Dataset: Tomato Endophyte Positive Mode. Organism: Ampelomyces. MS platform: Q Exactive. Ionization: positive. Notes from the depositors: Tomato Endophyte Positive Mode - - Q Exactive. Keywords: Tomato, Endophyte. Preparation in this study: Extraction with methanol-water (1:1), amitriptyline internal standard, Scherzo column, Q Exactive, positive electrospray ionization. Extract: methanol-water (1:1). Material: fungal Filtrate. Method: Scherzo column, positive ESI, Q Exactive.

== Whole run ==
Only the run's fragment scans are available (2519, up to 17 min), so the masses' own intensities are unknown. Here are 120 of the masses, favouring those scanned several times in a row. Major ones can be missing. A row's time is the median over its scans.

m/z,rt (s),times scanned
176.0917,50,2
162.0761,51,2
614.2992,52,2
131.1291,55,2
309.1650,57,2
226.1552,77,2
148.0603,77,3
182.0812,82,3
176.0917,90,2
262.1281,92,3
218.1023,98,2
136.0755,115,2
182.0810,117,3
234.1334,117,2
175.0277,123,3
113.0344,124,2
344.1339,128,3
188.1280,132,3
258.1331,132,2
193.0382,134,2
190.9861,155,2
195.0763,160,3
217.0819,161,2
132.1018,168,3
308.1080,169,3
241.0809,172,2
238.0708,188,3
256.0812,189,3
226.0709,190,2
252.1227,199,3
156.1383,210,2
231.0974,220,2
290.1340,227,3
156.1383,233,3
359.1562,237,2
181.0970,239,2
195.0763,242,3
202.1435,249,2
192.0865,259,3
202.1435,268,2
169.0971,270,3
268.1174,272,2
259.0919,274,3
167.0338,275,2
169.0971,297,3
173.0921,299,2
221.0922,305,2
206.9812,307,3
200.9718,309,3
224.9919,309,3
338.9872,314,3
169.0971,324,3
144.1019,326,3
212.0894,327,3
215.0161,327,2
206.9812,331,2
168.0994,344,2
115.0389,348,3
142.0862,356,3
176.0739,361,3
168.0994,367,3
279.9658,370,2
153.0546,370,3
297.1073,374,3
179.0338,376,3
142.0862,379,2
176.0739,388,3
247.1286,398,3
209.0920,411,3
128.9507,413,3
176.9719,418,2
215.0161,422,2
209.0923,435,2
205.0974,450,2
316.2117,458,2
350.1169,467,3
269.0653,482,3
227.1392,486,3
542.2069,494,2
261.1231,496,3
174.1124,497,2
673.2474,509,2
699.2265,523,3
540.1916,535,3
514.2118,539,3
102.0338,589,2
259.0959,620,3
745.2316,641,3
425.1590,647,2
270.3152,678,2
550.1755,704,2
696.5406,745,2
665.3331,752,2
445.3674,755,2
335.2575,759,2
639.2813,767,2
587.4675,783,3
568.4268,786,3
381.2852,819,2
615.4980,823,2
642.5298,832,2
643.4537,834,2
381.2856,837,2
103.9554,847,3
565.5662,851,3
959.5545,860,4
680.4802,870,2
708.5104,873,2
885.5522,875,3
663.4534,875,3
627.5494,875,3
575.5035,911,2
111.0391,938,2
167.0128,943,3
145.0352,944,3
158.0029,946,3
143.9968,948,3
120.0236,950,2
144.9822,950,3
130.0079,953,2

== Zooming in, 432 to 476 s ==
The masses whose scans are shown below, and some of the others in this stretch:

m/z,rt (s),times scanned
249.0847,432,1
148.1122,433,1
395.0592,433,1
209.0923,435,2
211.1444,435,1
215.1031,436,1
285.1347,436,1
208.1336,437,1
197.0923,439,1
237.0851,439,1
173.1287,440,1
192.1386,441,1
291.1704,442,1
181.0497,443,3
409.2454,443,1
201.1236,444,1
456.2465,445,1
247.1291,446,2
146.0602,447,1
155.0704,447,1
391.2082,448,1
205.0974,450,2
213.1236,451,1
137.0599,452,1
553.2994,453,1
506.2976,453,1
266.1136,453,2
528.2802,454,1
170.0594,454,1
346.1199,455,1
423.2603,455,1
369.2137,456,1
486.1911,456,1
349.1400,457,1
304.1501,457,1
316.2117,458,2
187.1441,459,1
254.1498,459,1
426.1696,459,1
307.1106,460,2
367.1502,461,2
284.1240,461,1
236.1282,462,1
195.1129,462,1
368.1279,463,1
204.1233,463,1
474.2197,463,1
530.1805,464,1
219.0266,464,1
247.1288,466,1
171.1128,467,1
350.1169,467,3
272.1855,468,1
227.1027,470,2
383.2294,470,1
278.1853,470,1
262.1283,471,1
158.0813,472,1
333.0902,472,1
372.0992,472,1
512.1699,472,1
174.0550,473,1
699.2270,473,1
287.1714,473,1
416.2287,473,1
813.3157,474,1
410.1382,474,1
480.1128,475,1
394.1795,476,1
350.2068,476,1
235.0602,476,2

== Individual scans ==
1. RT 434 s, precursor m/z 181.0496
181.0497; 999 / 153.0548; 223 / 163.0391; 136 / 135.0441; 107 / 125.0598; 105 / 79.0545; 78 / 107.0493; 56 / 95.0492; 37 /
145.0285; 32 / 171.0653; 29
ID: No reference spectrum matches. No formula scored well. Neutral losses: H2O to 163.0391, CO to 153.0548, CH2O2 to 135.0441, C2H2O3 to 107.0493. Fragments with one fitting formula: 153.0548 C8H9O3+, 125.0598 C7H9O2+, 107.0493 C7H7O+, 95.0492 C6H7O+, 79.0545 C6H7+.

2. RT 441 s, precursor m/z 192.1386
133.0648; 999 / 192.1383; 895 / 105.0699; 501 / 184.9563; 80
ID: Ion formula C12H18NO+; adduct and structure open. Estimated probability 1.00.
Annotated peaks:
  105.0699 C8H9+
  133.0648 C9H9O+
  192.1383 C12H18NO+ (precursor)
Possible structures for C12H18NO [M]+ (probability):
  (4-acetylphenyl)methyl-trimethylazanium, CC(=O)c1ccc(C[N+](C)(C)C)cc1: 45%
  other: 55%

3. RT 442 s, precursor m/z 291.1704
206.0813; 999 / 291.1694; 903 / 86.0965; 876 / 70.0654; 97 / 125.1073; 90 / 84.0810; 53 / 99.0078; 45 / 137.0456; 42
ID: C16H23N2O3+; most likely C16H22N2O3 as [M+H]+. No structure assigned. Estimated probability 0.83.
Annotated peaks:
  70.0654 C4H8N+
  84.0810 C5H10N+
  86.0965 C5H12N+
  99.0078 C4H3O3+
  125.1073 C7H13N2+
  206.0813 C11H12NO3+
  291.1694 C16H23N2O3+ (precursor)
Possible structures for C16H22N2O3 [M+H]+ (probability):
  1-(2,2,4-trimethyl-7-nitro-3H-1-benzofuran-3-yl)piperidine, Cc1ccc([N+](=O)[O-])c2c1C(N1CCCCC1)C(C)(C)O2: 10%
  other: 90%

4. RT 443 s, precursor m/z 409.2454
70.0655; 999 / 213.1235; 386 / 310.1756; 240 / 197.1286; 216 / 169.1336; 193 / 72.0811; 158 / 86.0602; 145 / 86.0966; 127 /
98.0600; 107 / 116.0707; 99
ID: C20H33N4O5+; most likely C20H32N4O5 as [M+H]+. No structure assigned. Estimated probability 0.97. Likely class: Polypeptides.
Annotated peaks:
  70.0655 C4H8N+
  72.0811 C4H10N+
  86.0602 C4H8NO+
  86.0966 C5H12N+
  98.0600 C5H8NO+
  116.0707 C5H10NO2+
  169.1336 C9H17N2O+
  197.1286 C10H17N2O2+
  213.1235 C10H17N2O3+
  310.1756 C15H24N3O4+
Possible structures for C20H32N4O5 [M+H]+ (probability):
  CC(C)C(N)C(=O)N1CCCC1C(=O)N1CCCC1C(=O)N1CCCC1C(=O)O (in silico): 22%
  other: 78%

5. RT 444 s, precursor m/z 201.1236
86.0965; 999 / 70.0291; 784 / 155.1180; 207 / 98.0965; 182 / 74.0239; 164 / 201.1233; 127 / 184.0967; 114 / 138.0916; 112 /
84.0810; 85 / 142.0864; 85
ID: Ion formula C9H17N2O3+; adduct and structure open. May be an in-source fragment. Estimated probability 1.00.
Annotated peaks:
  70.0291 C3H4NO+
  74.0239 C2H4NO2+
  84.0810 C5H10N+
  86.0965 C5H12N+
  98.0965 C6H12N+
  138.0916 C8H12NO+
  142.0864 C7H12NO2+
  155.1180 C8H15N2O+
  184.0967 C9H14NO3+
  201.1233 C9H17N2O3+ (precursor)

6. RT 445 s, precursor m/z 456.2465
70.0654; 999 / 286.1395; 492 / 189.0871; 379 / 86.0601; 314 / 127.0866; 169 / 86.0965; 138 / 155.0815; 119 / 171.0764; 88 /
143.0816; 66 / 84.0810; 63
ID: C20H34N5O7+; most likely C20H33N5O7 as [M+H]+. No structure assigned. Estimated probability 0.93. Likely class: Polypeptides.
Annotated peaks:
  70.0654 C4H8N+
  84.0810 C5H10N+
  86.0601 C4H8NO+
  86.0965 C5H12N+
  127.0866 C6H11N2O+
  143.0816 C6H11N2O2+
  155.0815 C7H11N2O2+
  171.0764 C7H11N2O3+
  189.0871 C7H13N2O4+
  286.1395 C12H20N3O5+

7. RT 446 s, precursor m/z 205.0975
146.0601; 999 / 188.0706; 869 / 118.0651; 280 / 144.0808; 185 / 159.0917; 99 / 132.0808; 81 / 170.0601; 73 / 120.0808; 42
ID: Level 2: Tryptophan | C11H12N2O2 | [M+H]+ | NC(Cc1c[nH]c2ccccc12)C(=O)O Regioisomers cannot be ruled out by MS2.
Annotated peaks:
  118.0651 C8H8N+
  132.0808 C9H10N+
  144.0808 C10H10N+
  146.0601 C9H8NO+
  159.0917 C10H11N2+ tryptophan immonium
  170.0601 C11H8NO+
  188.0706 C11H10NO2+

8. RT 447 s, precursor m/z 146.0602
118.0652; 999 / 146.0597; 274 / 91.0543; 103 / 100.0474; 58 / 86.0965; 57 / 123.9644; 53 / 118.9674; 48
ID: Ion formula C9H8NO+; adduct and structure open. A better scan would help confirm this. Estimated probability 0.96.
Annotated peaks:
  91.0543 C7H7+
  118.0652 C8H8N+
  146.0597 C9H8NO+ (precursor)

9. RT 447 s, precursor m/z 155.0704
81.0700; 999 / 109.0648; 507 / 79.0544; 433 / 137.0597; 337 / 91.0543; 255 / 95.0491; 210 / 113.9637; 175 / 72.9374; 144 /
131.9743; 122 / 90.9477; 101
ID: C8H11O3+; most likely C8H10O3 as [M+H]+. No structure assigned. Estimated probability 0.85.
Annotated peaks:
  79.0544 C6H7+
  81.0700 C6H9+
  91.0543 C7H7+
  95.0491 C6H7O+
  109.0648 C7H9O+
  137.0597 C8H9O2+

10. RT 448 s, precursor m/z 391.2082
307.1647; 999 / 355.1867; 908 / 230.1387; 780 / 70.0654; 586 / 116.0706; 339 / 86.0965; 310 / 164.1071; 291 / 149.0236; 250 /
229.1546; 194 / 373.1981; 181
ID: C17H31N2O8+; most likely C17H30N2O8 as [M+H]+. No structure assigned. Estimated probability 0.96. Likely class: Carboxylic acids and derivatives.
Annotated peaks:
  70.0654 C4H8N+
  86.0965 C5H12N+
  116.0706 C5H10NO2+
  149.0236 C8H5O3+
  164.1071 C10H14NO+
  229.1546 C11H21N2O3+
  230.1387 C11H20NO4+
  307.1647 C16H23N2O4+
  355.1867 C17H27N2O6+
  373.1981 C17H29N2O7+
Possible structures for C17H30N2O8 [M+H]+ (probability):
  CC(C)CC(NCC(=O)C(O)C(O)C(O)CO)C(=O)N1CCCC1C(=O)O (in silico): 15%
  other: 85%

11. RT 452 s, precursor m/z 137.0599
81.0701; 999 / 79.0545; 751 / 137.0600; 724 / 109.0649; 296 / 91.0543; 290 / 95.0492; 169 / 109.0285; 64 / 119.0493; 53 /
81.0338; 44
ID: Comes out with scan 9, and together they fit one molecule, C8H10O3, as [M+H]+ there and [M+H-H2O]+ here. The ion is then C8H9O2+.
Annotated peaks:
  79.0545 C6H7+
  81.0338 C5H5O+
  81.0701 C6H9+
  91.0543 C7H7+
  95.0492 C6H7O+
  109.0285 C6H5O2+
  109.0649 C7H9O+
  119.0493 C8H7O+
  137.0600 C8H9O2+ (precursor)

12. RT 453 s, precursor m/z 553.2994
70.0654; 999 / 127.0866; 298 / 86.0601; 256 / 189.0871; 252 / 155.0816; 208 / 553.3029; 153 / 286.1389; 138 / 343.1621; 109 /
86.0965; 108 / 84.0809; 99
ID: [M+Na]+ of C28H42N4O6; a weak lead is Kukoamine A, O=C(CCc1ccc(O)c(O)c1)NCCCNCCCCNCCCNC(=O)CCc1ccc(O)c(O)c1 or something close to it. Another ion of the same compound would help confirm this. Estimated probability 0.58.
Annotated peaks:
  70.0654 C4H8N+
  84.0809 C5H10N+
  86.0601 C4H8NO+
  86.0965 C5H12N+
  127.0866 C6H11N2O+
  155.0816 C7H11N2O2+
  189.0871 C7H13N2O4+
  553.3029 C28H42N4NaO6+ (precursor)

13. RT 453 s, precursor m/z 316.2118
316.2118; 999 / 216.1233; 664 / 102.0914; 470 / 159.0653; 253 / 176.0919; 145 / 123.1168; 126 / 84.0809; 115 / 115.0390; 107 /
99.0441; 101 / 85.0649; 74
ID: Tentatively COC(=O)CCC(=O)OCCN1C(C)(C)CC(O)CC1(C)C (C16H29NO5, [M+H]+). Estimated probability 0.63.
Annotated peaks:
  84.0809 C5H10N+
  85.0649 C5H9O+
  99.0441 C5H7O2+
  102.0914 C5H12NO+
  115.0390 C5H7O3+
  123.1168 C9H15+
  159.0653 C7H11O4+
  176.0919 C7H14NO4+
  216.1233 C10H18NO4+
  316.2118 C16H30NO5+ (precursor)
Possible structures for C16H29NO5 [M+H]+ (probability):
  COC(=O)CCC(=O)OCCN1C(C)(C)CC(O)CC1(C)C: 63%
  C=C(CC(=O)OC)OOCCN1C(C)(C)CC(O)CC1(C)C: 6%
  COC(=O)CCC(=O)OCCN1C(C)(C)CCC(O)C1(C)C: 3%
  other: 28%

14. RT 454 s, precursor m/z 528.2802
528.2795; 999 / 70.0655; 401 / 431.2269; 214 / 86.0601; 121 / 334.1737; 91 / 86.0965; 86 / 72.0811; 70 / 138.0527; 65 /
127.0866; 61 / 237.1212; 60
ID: C25H39N5NaO6+; most likely C25H39N5O6 as [M+Na]+. No structure assigned. Estimated probability 0.88. Likely class: Polypeptides. Another ion of the same compound would help confirm this.
Annotated peaks:
  70.0655 C4H8N+
  72.0811 C4H10N+
  86.0601 C4H8NO+
  86.0965 C5H12N+
  127.0866 C6H11N2O+
  138.0527 C5H9NNaO2+
  237.1212 C10H18N2NaO3+
  334.1737 C15H25N3NaO4+
  431.2269 C20H32N4NaO5+
  528.2795 C25H39N5NaO6+ (precursor)

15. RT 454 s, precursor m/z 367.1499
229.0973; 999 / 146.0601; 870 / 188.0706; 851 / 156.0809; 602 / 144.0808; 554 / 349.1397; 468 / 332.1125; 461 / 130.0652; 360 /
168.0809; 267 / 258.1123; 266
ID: [M+H]+ of C17H22N2O7. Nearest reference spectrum 1-beta-D-Glucopyranosyl-L-tryptophan, NC(Cc1cn(C2OC(CO)C(O)C(O)C2O)c2ccccc12)C(=O)O; the fit is partial, so an isomer is as likely.
Annotated peaks:
  130.0652 C9H8N+
  144.0808 C10H10N+
  146.0601 C9H8NO+
  156.0809 C11H10N+
  168.0809 C12H10N+
  188.0706 C11H10NO2+
  229.0973 C13H13N2O2+
  258.1123 C15H16NO3+
  332.1125 C17H18NO6+

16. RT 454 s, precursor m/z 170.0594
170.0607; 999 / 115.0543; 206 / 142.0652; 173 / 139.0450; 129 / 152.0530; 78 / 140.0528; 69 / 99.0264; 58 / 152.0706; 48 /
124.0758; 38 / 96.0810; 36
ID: Ion formula C11H8NO+; adduct and structure open.

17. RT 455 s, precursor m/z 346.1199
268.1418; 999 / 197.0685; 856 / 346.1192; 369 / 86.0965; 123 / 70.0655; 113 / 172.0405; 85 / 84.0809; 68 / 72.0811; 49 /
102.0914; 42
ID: Tentatively CC1(C)SC(CNC(=O)C(N)c2ccccc2)NC1C(=O)O (C15H21N3O3S, [M+Na]+). Estimated probability 0.63. Likely class: Carboxylic acids and derivatives. Another ion of the same compound would help confirm this.
Annotated peaks:
  70.0655 C4H8N+
  72.0811 C4H10N+
  84.0809 C5H10N+
  86.0965 C5H12N+
  102.0914 C5H12NO+
  172.0405 C5H11NNaO2S+
  197.0685 C10H10N2NaO+
  268.1418 C14H19N3NaO+
  346.1192 C15H21N3NaO3S+ (precursor)

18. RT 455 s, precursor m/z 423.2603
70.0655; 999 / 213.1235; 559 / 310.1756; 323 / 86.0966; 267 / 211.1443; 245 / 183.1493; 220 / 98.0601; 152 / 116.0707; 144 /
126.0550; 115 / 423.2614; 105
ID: C21H35N4O5+; most likely C21H34N4O5 as [M+H]+. No structure assigned. Estimated probability 0.99.
Annotated peaks:
  70.0655 C4H8N+
  86.0966 C5H12N+
  98.0601 C5H8NO+
  116.0707 C5H10NO2+
  126.0550 C6H8NO2+
  183.1493 C10H19N2O+
  211.1443 C11H19N2O2+
  213.1235 C10H17N2O3+
  310.1756 C15H24N3O4+
  423.2614 C21H35N4O5+ (precursor)
Possible structures for C21H34N4O5 [M+H]+ (probability):
  CC(C)CC(N)C(=O)N1CCCC1C(=O)N1CCCC1C(=O)N1CCCC1C(=O)O (in silico): 12%
  CCC(C)C(N)C(=O)N1CCCC1C(=O)N1CCCC1C(=O)N1CCCC1C(=O)O (in silico): 9%
  other: 79%

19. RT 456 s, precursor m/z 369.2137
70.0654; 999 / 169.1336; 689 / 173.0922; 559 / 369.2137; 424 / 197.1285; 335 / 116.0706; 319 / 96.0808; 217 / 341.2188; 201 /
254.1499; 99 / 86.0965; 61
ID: Likely Pro-Val-Gly-Pro, CC(C)C(NC(=O)C1CCCN1)C(=O)NCC(=O)N1CCCC1C(=O)O or a close isomer (C17H28N4O5, [M+H]+). Estimated probability 0.71. Likely class: Polypeptides.
Annotated peaks:
  70.0654 C4H8N+
  86.0965 C5H12N+
  96.0808 C6H10N+
  116.0706 C5H10NO2+
  169.1336 C9H17N2O+
  173.0922 C7H13N2O3+
  197.1285 C10H17N2O2+
  254.1499 C12H20N3O3+
  341.2188 C16H29N4O4+
  369.2137 C17H29N4O5+ (precursor)

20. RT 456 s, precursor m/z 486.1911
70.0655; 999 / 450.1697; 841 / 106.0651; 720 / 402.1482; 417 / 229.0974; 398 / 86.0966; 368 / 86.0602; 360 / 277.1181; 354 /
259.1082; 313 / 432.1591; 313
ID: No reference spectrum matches. Tentative formulas, best first: C21H32N3O8S+, score 0.26. Neutral losses: 2 H2O to 450.1697, 3 H2O to 432.1591. Fragments with one fitting formula: 106.0651 C7H8N+, 86.0966 C5H12N+, 86.0602 C4H8NO+, 70.0655 C4H8N+. Possible markers: 70.0655 (proline immonium).

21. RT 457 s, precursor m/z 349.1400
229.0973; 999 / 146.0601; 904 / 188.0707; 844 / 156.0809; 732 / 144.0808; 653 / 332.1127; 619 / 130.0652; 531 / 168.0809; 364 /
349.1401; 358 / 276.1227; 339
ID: Elutes with scan 15, and the two masses fit one molecule, C17H22N2O7, as [M+H]+ there and [M+H-H2O]+ here. The ion is then C17H21N2O6+.
Annotated peaks:
  130.0652 C9H8N+
  144.0808 C10H10N+
  146.0601 C9H8NO+
  156.0809 C11H10N+
  168.0809 C12H10N+
  188.0707 C11H10NO2+
  229.0973 C13H13N2O2+
  276.1227 C15H18NO4+
  332.1127 C17H18NO6+
  349.1401 C17H21N2O6+ (precursor)

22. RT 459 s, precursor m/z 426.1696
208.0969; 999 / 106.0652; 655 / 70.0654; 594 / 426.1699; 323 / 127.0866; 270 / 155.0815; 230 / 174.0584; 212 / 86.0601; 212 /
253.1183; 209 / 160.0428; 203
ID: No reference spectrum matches. Tentative formulas, best first: C19H28N3O6S+, score 0.43. Fragments with one fitting formula: 155.0815 C7H11N2O2+, 127.0866 C6H11N2O+, 106.0652 C7H8N+, 86.0601 C4H8NO+, 70.0654 C4H8N+. Possible markers: 70.0654 (proline immonium).

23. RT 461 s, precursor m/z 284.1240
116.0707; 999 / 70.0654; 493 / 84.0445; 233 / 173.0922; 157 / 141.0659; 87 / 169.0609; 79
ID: [M+H]+ of C12H17N3O5; a weak lead is O=C1CCC(C(=O)NCC(=O)N2CCCC2C(=O)O)N1 or something close to it. Estimated probability 0.64.
Annotated peaks:
  70.0654 C4H8N+
  84.0445 C4H6NO+
  116.0707 C5H10NO2+
  141.0659 C6H9N2O2+
  169.0609 C7H9N2O3+
  173.0922 C7H13N2O3+

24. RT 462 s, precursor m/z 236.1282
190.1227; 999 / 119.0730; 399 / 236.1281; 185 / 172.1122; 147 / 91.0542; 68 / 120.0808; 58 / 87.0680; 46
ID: C13H18NO3+; most likely C13H17NO3 as [M+H]+. No structure assigned. Estimated probability 1.00.
Annotated peaks:
  91.0542 C7H7+
  119.0730 C8H9N+•
  120.0808 C8H10N+
  172.1122 C12H14N+
  190.1227 C12H16NO+
  236.1281 C13H18NO3+ (precursor)
Possible structures for C13H17NO3 [M+H]+ (probability):
  CC(=O)C(C)NC(Cc1ccccc1)C(=O)O (in silico): 19%
  other: 81%

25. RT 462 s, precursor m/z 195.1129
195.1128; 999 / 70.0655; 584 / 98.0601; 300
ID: Ion formula C10H15N2O2+; adduct and structure open. Estimated probability 1.00.
Annotated peaks:
  70.0655 C4H8N+
  98.0601 C5H8NO+
  195.1128 C10H15N2O2+ (precursor)

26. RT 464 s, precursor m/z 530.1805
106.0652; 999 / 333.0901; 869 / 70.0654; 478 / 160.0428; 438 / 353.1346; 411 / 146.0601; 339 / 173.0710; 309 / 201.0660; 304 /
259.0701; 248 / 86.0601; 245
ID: C22H32N3O10S+; most likely C22H31N3O10S as [M+H]+. No structure assigned. Estimated probability 0.96.
Annotated peaks:
  70.0654 C4H8N+
  86.0601 C4H8NO+
  106.0652 C7H8N+
  146.0601 C9H8NO+
  160.0428 C6H10NO2S+
  173.0710 C10H9N2O+
  201.0660 C11H9N2O2+
  333.0901 C16H17N2O4S+
  353.1346 C16H21N2O7+
Possible structures for C22H31N3O10S [M+H]+ (probability):
  CC1(C)SC(C(NC(=O)C(N)c2ccccc2)C(=O)OC2OC(CO)C(O)C(O)C2O)NC1C(=O)O (in silico): 15%
  other: 85%

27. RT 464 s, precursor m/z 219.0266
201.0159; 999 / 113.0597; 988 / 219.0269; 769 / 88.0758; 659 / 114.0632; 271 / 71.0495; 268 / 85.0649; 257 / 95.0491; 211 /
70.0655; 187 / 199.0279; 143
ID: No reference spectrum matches. No formula scored well. Neutral losses: H2O to 201.0159. Fragments with one fitting formula: 95.0491 C6H7O+, 70.0655 C4H8N+. Possible markers: 70.0655 (proline immonium).

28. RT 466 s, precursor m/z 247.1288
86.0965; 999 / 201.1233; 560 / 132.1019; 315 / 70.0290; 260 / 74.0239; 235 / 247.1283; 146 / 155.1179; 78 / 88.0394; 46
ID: C10H19N2O5+; most likely C10H18N2O5 as [M+H]+. No structure assigned. Estimated probability 0.99.
Annotated peaks:
  70.0290 C3H4NO+
  74.0239 C2H4NO2+
  86.0965 C5H12N+
  88.0394 C3H6NO2+
  132.1019 C6H14NO2+
  155.1179 C8H15N2O+
  201.1233 C9H17N2O3+
  247.1283 C10H19N2O5+ (precursor)
Possible structures for C10H18N2O5 [M+H]+ (probability):
  beta-Aspartylleucine, CC(C)CC(NC(=O)CC(N)C(=O)O)C(=O)O: 43%
  Asp-Ile, CCC(C)C(NC(=O)C(N)CC(=O)O)C(=O)O: 3%
  other: 54%

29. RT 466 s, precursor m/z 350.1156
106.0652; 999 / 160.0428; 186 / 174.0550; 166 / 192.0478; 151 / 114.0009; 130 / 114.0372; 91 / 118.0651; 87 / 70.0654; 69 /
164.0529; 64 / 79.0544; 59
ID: [M+H]+, C16H19N3O4S, CC1(C)SC2C(N=C(O)C(N)c3ccccc3)C(=O)N2C1C(=O)O, Ampicillin [level 2].
Annotated peaks:
  70.0654 C4H8N+
  79.0544 C6H7+
  106.0652 C7H8N+
  114.0009 C4H4NOS+
  114.0372 C5H8NS+
  118.0651 C8H8N+
  160.0428 C6H10NO2S+
  164.0529 C9H10NS+
  174.0550 C10H8NO2+
  192.0478 C10H10NOS+

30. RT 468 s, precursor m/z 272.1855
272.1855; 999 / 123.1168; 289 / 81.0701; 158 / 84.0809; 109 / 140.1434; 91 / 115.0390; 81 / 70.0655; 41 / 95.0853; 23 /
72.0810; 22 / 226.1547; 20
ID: Ion formula C14H26NO4+; adduct and structure open. Estimated probability 1.00.
Annotated peaks:
  70.0655 C4H8N+
  72.0810 C4H10N+
  81.0701 C6H9+
  84.0809 C5H10N+
  95.0853 C7H11+
  115.0390 C5H7O3+
  123.1168 C9H15+
  140.1434 C9H18N+
  272.1855 C14H26NO4+ (precursor)

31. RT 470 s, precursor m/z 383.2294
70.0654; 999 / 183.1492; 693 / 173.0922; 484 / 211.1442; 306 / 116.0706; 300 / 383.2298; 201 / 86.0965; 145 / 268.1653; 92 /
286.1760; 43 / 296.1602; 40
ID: C18H31N4O5+; most likely C18H30N4O5 as [M+H]+. No structure assigned. Estimated probability 0.97. Likely class: Polypeptides.
Annotated peaks:
  70.0654 C4H8N+
  86.0965 C5H12N+
  116.0706 C5H10NO2+
  173.0922 C7H13N2O3+
  183.1492 C10H19N2O+
  211.1442 C11H19N2O2+
  268.1653 C13H22N3O3+
  286.1760 C13H24N3O4+
  296.1602 C14H22N3O4+
  383.2298 C18H31N4O5+ (precursor)
Possible structures for C18H30N4O5 [M+H]+ (probability):
  CCC(C)C(NC(=O)C1CCCN1)C(=O)NCC(=O)N1CCCC1C(=O)O (in silico): 7%
  CC(C)CC(NC(=O)C1CCCN1)C(=O)NCC(=O)N1CCCC1C(=O)O (in silico): 6%
  other: 87%

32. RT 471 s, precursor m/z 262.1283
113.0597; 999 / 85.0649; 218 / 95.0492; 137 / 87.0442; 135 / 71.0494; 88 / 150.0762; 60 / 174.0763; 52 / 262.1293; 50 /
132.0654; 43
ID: Tentative composition C11H20NO6+. Estimated probability 0.85.
Annotated peaks:
  71.0494 C4H7O+
  85.0649 C5H9O+
  87.0442 C4H7O2+
  95.0492 C6H7O+
  113.0597 C6H9O2+
  132.0654 C5H10NO3+
  150.0762 C5H12NO4+
  174.0763 C7H12NO4+
  262.1293 C11H20NO6+ (precursor)

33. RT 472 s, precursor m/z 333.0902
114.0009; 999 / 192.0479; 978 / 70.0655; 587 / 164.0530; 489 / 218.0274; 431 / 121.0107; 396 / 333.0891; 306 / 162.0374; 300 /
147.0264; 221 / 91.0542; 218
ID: Tentative composition C16H17N2O4S+. Estimated probability 0.89.
Annotated peaks:
  70.0655 C4H8N+
  91.0542 C7H7+
  114.0009 C4H4NOS+
  121.0107 C7H5S+
  147.0264 C9H7S+
  162.0374 C9H8NS+
  164.0530 C9H10NS+
  192.0479 C10H10NOS+
  218.0274 C11H8NO2S+
  333.0891 C16H17N2O4S+ (precursor)

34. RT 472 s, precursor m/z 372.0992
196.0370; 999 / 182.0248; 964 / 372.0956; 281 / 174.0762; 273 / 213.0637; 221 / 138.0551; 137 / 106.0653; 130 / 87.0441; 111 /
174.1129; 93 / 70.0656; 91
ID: Formula C16H19N3O4S, ion [M+Na]+. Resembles Ampicillin (CC1(C)SC2C(N=C(O)C(N)c3ccccc3)C(=O)N2C1C(=O)O) but not peak for peak; possibly an isomer.
Annotated peaks:
  106.0653 C7H8N+
  182.0248 C6H9NNaO2S+
  196.0370 C10H7NNaO2+
  213.0637 C10H10N2NaO2+
  372.0956 C16H19N3NaO4S+ (precursor)

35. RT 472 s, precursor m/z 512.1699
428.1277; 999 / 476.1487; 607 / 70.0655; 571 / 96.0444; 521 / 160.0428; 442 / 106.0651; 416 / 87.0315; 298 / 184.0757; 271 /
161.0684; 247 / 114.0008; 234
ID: C22H30N3O9S+; most likely C22H29N3O9S as [M+H]+. No structure assigned. Estimated probability 0.96.
Annotated peaks:
  70.0655 C4H8N+
  96.0444 C5H6NO+
  106.0651 C7H8N+
  114.0008 C4H4NOS+
  160.0428 C6H10NO2S+
  428.1277 C21H22N3O5S+
  476.1487 C22H26N3O7S+
Possible structures for C22H29N3O9S [M+H]+ (probability):
  CC1(C)SC2C(NC(=O)C(NCC(=O)C(O)C(O)C(O)CO)c3ccccc3)C(=O)N2C1C(=O)O (in silico): 11%
  CC1(C)SC2C(NC(=O)C(NC(C=O)C(O)C(O)C(O)CO)c3ccccc3)C(=O)N2C1C(=O)O (in silico): 6%
  other: 83%

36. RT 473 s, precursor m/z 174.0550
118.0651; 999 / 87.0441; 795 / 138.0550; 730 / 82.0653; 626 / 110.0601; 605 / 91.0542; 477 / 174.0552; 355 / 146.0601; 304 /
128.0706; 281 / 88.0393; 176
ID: C10H8NO2+; most likely C10H7NO2 as [M+H]+. No structure assigned.

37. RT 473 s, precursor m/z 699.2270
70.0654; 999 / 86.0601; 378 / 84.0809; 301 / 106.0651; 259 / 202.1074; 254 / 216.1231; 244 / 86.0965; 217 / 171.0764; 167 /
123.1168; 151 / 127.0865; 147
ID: Tentative composition C32H39N6O8S2+. A better scan would help confirm this. Estimated probability 0.89.
Annotated peaks:
  70.0654 C4H8N+
  84.0809 C5H10N+
  86.0601 C4H8NO+
  86.0965 C5H12N+
  106.0651 C7H8N+
  123.1168 C9H15+
  127.0865 C6H11N2O+
  171.0764 C7H11N2O3+
  202.1074 C9H16NO4+
  216.1231 C10H18NO4+
Possible structures (probability):
  CC1(C)SC(C(NC(=O)C(N)c2ccccc2)C(=O)NC(C(=O)NC2C(=O)N3C2SC(C)(C)C3C(=O)O)c2ccccc2)NC1C(=O)O as [M+H]+: 27%
  Ampicillin, CC1(C)SC2C(NC(=O)C(N)c3ccccc3)C(=O)N2C1C(=O)O as [2M+H]+: 22%
  other: 51%

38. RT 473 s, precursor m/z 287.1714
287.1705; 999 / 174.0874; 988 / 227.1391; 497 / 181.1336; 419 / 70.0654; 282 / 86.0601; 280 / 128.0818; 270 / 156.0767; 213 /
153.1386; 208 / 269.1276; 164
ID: C12H23N4O4+; most likely C12H22N4O4 as [M+H]+. No structure assigned. Estimated probability 0.96.
Annotated peaks:
  70.0654 C4H8N+
  86.0601 C4H8NO+
  128.0818 C5H10N3O+
  153.1386 C9H17N2+
  156.0767 C6H10N3O2+
  174.0874 C6H12N3O3+
  181.1336 C10H17N2O+
  227.1391 C11H19N2O3+
  287.1705 C12H23N4O4+ (precursor)

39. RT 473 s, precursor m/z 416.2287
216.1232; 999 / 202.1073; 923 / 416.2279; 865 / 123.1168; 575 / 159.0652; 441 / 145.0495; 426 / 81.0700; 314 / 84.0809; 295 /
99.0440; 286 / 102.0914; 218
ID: C20H34NO8+; most likely C20H33NO8 as [M+H]+. No structure assigned. Estimated probability 0.93.
Annotated peaks:
  81.0700 C6H9+
  84.0809 C5H10N+
  99.0440 C5H7O2+
  102.0914 C5H12NO+
  123.1168 C9H15+
  145.0495 C6H9O4+
  159.0652 C7H11O4+
  202.1073 C9H16NO4+
  216.1232 C10H18NO4+
  416.2279 C20H34NO8+ (precursor)

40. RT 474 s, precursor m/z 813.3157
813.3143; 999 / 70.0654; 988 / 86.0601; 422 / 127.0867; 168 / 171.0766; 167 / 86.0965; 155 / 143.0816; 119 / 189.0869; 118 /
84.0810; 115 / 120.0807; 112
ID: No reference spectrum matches. No formula scored well. Fragments with one fitting formula: 171.0766 C7H11N2O3+, 143.0816 C6H11N2O2+, 127.0867 C6H11N2O+, 120.0807 C8H10N+, 86.0965 C5H12N+, 86.0601 C4H8NO+, 84.0810 C5H10N+, 70.0654 C4H8N+. Possible markers: 86.0965 (leucine or isoleucine immonium), 70.0654 (proline immonium).

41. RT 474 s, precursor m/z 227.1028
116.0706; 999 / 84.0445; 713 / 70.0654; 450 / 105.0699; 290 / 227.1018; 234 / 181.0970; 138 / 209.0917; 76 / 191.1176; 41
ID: Neutral formula C10H14N2O4 ([M+H]+); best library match PyroGlu-Pro, SMILES O=C1CCC(C(=O)N2CCCC2C(=O)O)N1. Isomers are not excluded.
Annotated peaks:
  70.0654 C4H8N+ pyrrolinium (proline/pyrrolidine immonium)
  84.0445 C4H6NO+
  116.0706 C5H10NO2+
  181.0970 C9H13N2O2+
  209.0917 C10H13N2O3+
  227.1018 C10H15N2O4+ (precursor)

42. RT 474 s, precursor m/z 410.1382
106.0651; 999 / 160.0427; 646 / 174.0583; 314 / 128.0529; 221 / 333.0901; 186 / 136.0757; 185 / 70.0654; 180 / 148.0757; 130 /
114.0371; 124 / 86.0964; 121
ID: C18H24N3O6S+; most likely C18H23N3O6S as [M+H]+. No structure assigned. Estimated probability 0.97.
Annotated peaks:
  70.0654 C4H8N+
  86.0964 C5H12N+
  106.0651 C7H8N+
  114.0371 C5H8NS+
  128.0529 C6H10NS+
  136.0757 C8H10NO+
  148.0757 C9H10NO+
  160.0427 C6H10NO2S+
  174.0583 C7H12NO2S+
  333.0901 C16H17N2O4S+
Possible structures for C18H23N3O6S [M+H]+ (probability):
  CC(=O)N1C(C(NC(=O)C(N)c2ccccc2)C(=O)O)SC(C)(C)C1C(=O)O (in silico): 7%
  CC(=O)NC(C(=O)NC(C(=O)O)C1NC(C(=O)O)C(C)(C)S1)c1ccccc1 (in silico): 4%
  other: 89%

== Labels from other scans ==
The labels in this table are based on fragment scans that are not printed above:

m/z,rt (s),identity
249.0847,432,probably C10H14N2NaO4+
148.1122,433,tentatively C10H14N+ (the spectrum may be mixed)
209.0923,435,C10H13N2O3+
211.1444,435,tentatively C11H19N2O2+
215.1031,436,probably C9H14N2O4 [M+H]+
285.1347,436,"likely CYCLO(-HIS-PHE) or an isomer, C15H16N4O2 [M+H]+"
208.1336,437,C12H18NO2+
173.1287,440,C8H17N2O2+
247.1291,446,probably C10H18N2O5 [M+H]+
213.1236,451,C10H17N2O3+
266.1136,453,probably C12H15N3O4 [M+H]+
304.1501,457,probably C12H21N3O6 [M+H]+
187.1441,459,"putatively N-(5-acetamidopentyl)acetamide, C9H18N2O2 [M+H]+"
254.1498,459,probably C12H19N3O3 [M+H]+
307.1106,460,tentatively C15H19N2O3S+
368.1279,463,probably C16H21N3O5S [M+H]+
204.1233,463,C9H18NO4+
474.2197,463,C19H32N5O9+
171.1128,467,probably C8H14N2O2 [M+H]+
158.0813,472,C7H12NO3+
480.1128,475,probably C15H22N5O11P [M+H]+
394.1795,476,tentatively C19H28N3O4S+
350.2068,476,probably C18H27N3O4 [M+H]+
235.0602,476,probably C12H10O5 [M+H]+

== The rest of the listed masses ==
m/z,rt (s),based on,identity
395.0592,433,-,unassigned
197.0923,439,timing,probably [M+H-H2O]+ of the molecule that gives 215.1031 (C9H14N2O4)
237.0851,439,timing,probably [M+Na]+ of the molecule that gives 215.1031 (C9H14N2O4)
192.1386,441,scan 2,C12H18NO+
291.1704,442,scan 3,probably C16H22N2O3 [M+H]+
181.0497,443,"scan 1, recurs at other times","unassigned (perhaps background, or a peak's tail)"
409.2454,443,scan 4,probably C20H32N4O5 [M+H]+
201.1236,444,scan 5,C9H17N2O3+
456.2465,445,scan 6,probably C20H33N5O7 [M+H]+
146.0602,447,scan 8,probably C9H8NO+
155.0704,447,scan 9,probably C8H10O3 [M+H]+
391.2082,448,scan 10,probably C17H30N2O8 [M+H]+
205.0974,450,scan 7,"putatively Tryptophan, C11H12N2O2 [M+H]+"
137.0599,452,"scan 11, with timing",probably [M+H-H2O]+ of the molecule that gives 155.0704 (C8H10O3)
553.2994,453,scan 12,"tentatively Kukoamine A or an isomer, C28H42N4O6 [M+Na]+"
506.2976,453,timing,probably [M+H]+ of the molecule that gives 528.2802 (C25H39N5O6)
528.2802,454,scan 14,probably C25H39N5O6 [M+Na]+
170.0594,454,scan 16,probably C11H8NO+
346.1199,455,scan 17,"tentatively CC1(C)SC(CNC(=O)C(N)c2ccccc2)NC1C(=O)O, C15H21N3O3S [M+Na]+"
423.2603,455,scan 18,probably C21H34N4O5 [M+H]+
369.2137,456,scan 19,"likely Pro-Val-Gly-Pro or an isomer, C17H28N4O5 [M+H]+"
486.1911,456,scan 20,unassigned
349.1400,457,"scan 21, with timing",probably [M+H-H2O]+ of the molecule that gives 367.1502 (tentatively 1-beta-D-Glucopyranosyl-L-tryptophan or an isomer)
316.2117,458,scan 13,"tentatively COC(=O)CCC(=O)OCCN1C(C)(C)CC(O)CC1(C)C, C16H29NO5 [M+H]+, usually a lab contaminant"
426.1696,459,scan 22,unassigned
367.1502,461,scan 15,"tentatively 1-beta-D-Glucopyranosyl-L-tryptophan or an isomer, C17H22N2O7 [M+H]+"
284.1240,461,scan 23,"tentatively O=C1CCC(C(=O)NCC(=O)N2CCCC2C(=O)O)N1 or an isomer, C12H17N3O5 [M+H]+"
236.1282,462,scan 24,probably C13H17NO3 [M+H]+
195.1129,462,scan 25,C10H15N2O2+
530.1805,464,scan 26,probably C22H31N3O10S [M+H]+
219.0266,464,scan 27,unassigned
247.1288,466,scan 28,probably C10H18N2O5 [M+H]+
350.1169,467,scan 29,"putatively Ampicillin, C16H19N3O4S [M+H]+"
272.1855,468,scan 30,C14H26NO4+
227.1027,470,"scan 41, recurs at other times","putatively PyroGlu-Pro, C10H14N2O4 [M+H]+ (perhaps background, or a peak's tail)"
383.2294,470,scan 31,probably C18H30N4O5 [M+H]+
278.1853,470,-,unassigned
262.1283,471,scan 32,tentatively C11H20NO6+
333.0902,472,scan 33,tentatively C16H17N2O4S+
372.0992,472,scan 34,"tentatively Ampicillin or an isomer, C16H19N3O4S [M+Na]+"
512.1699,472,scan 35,probably C22H29N3O9S [M+H]+
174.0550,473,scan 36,probably C10H7NO2 [M+H]+
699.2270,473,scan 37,tentatively C32H39N6O8S2+
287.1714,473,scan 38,probably C12H22N4O4 [M+H]+
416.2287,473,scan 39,probably C20H33NO8 [M+H]+
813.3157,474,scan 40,unassigned
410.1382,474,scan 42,probably C18H23N3O6S [M+H]+

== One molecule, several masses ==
- At 436 s, 3 masses probably come from one molecule, C9H14N2O4: 215.1031 [M+H]+, 237.0851 [M+Na]+ and 197.0923 [M+H-H2O]+.
- At 447 s, 2 masses probably come from one molecule, C8H10O3: 155.0704 [M+H]+ and 137.0599 [M+H-H2O]+.
- At 454 s, 2 masses probably come from one molecule, C25H39N5O6: 528.2802 [M+Na]+ and 506.2976 [M+H]+.
- At 461 s, 2 masses probably come from one molecule, tentatively 1-beta-D-Glucopyranosyl-L-tryptophan or an isomer (C17H22N2O7): 367.1502 [M+H]+ and 349.1400 [M+H-H2O]+.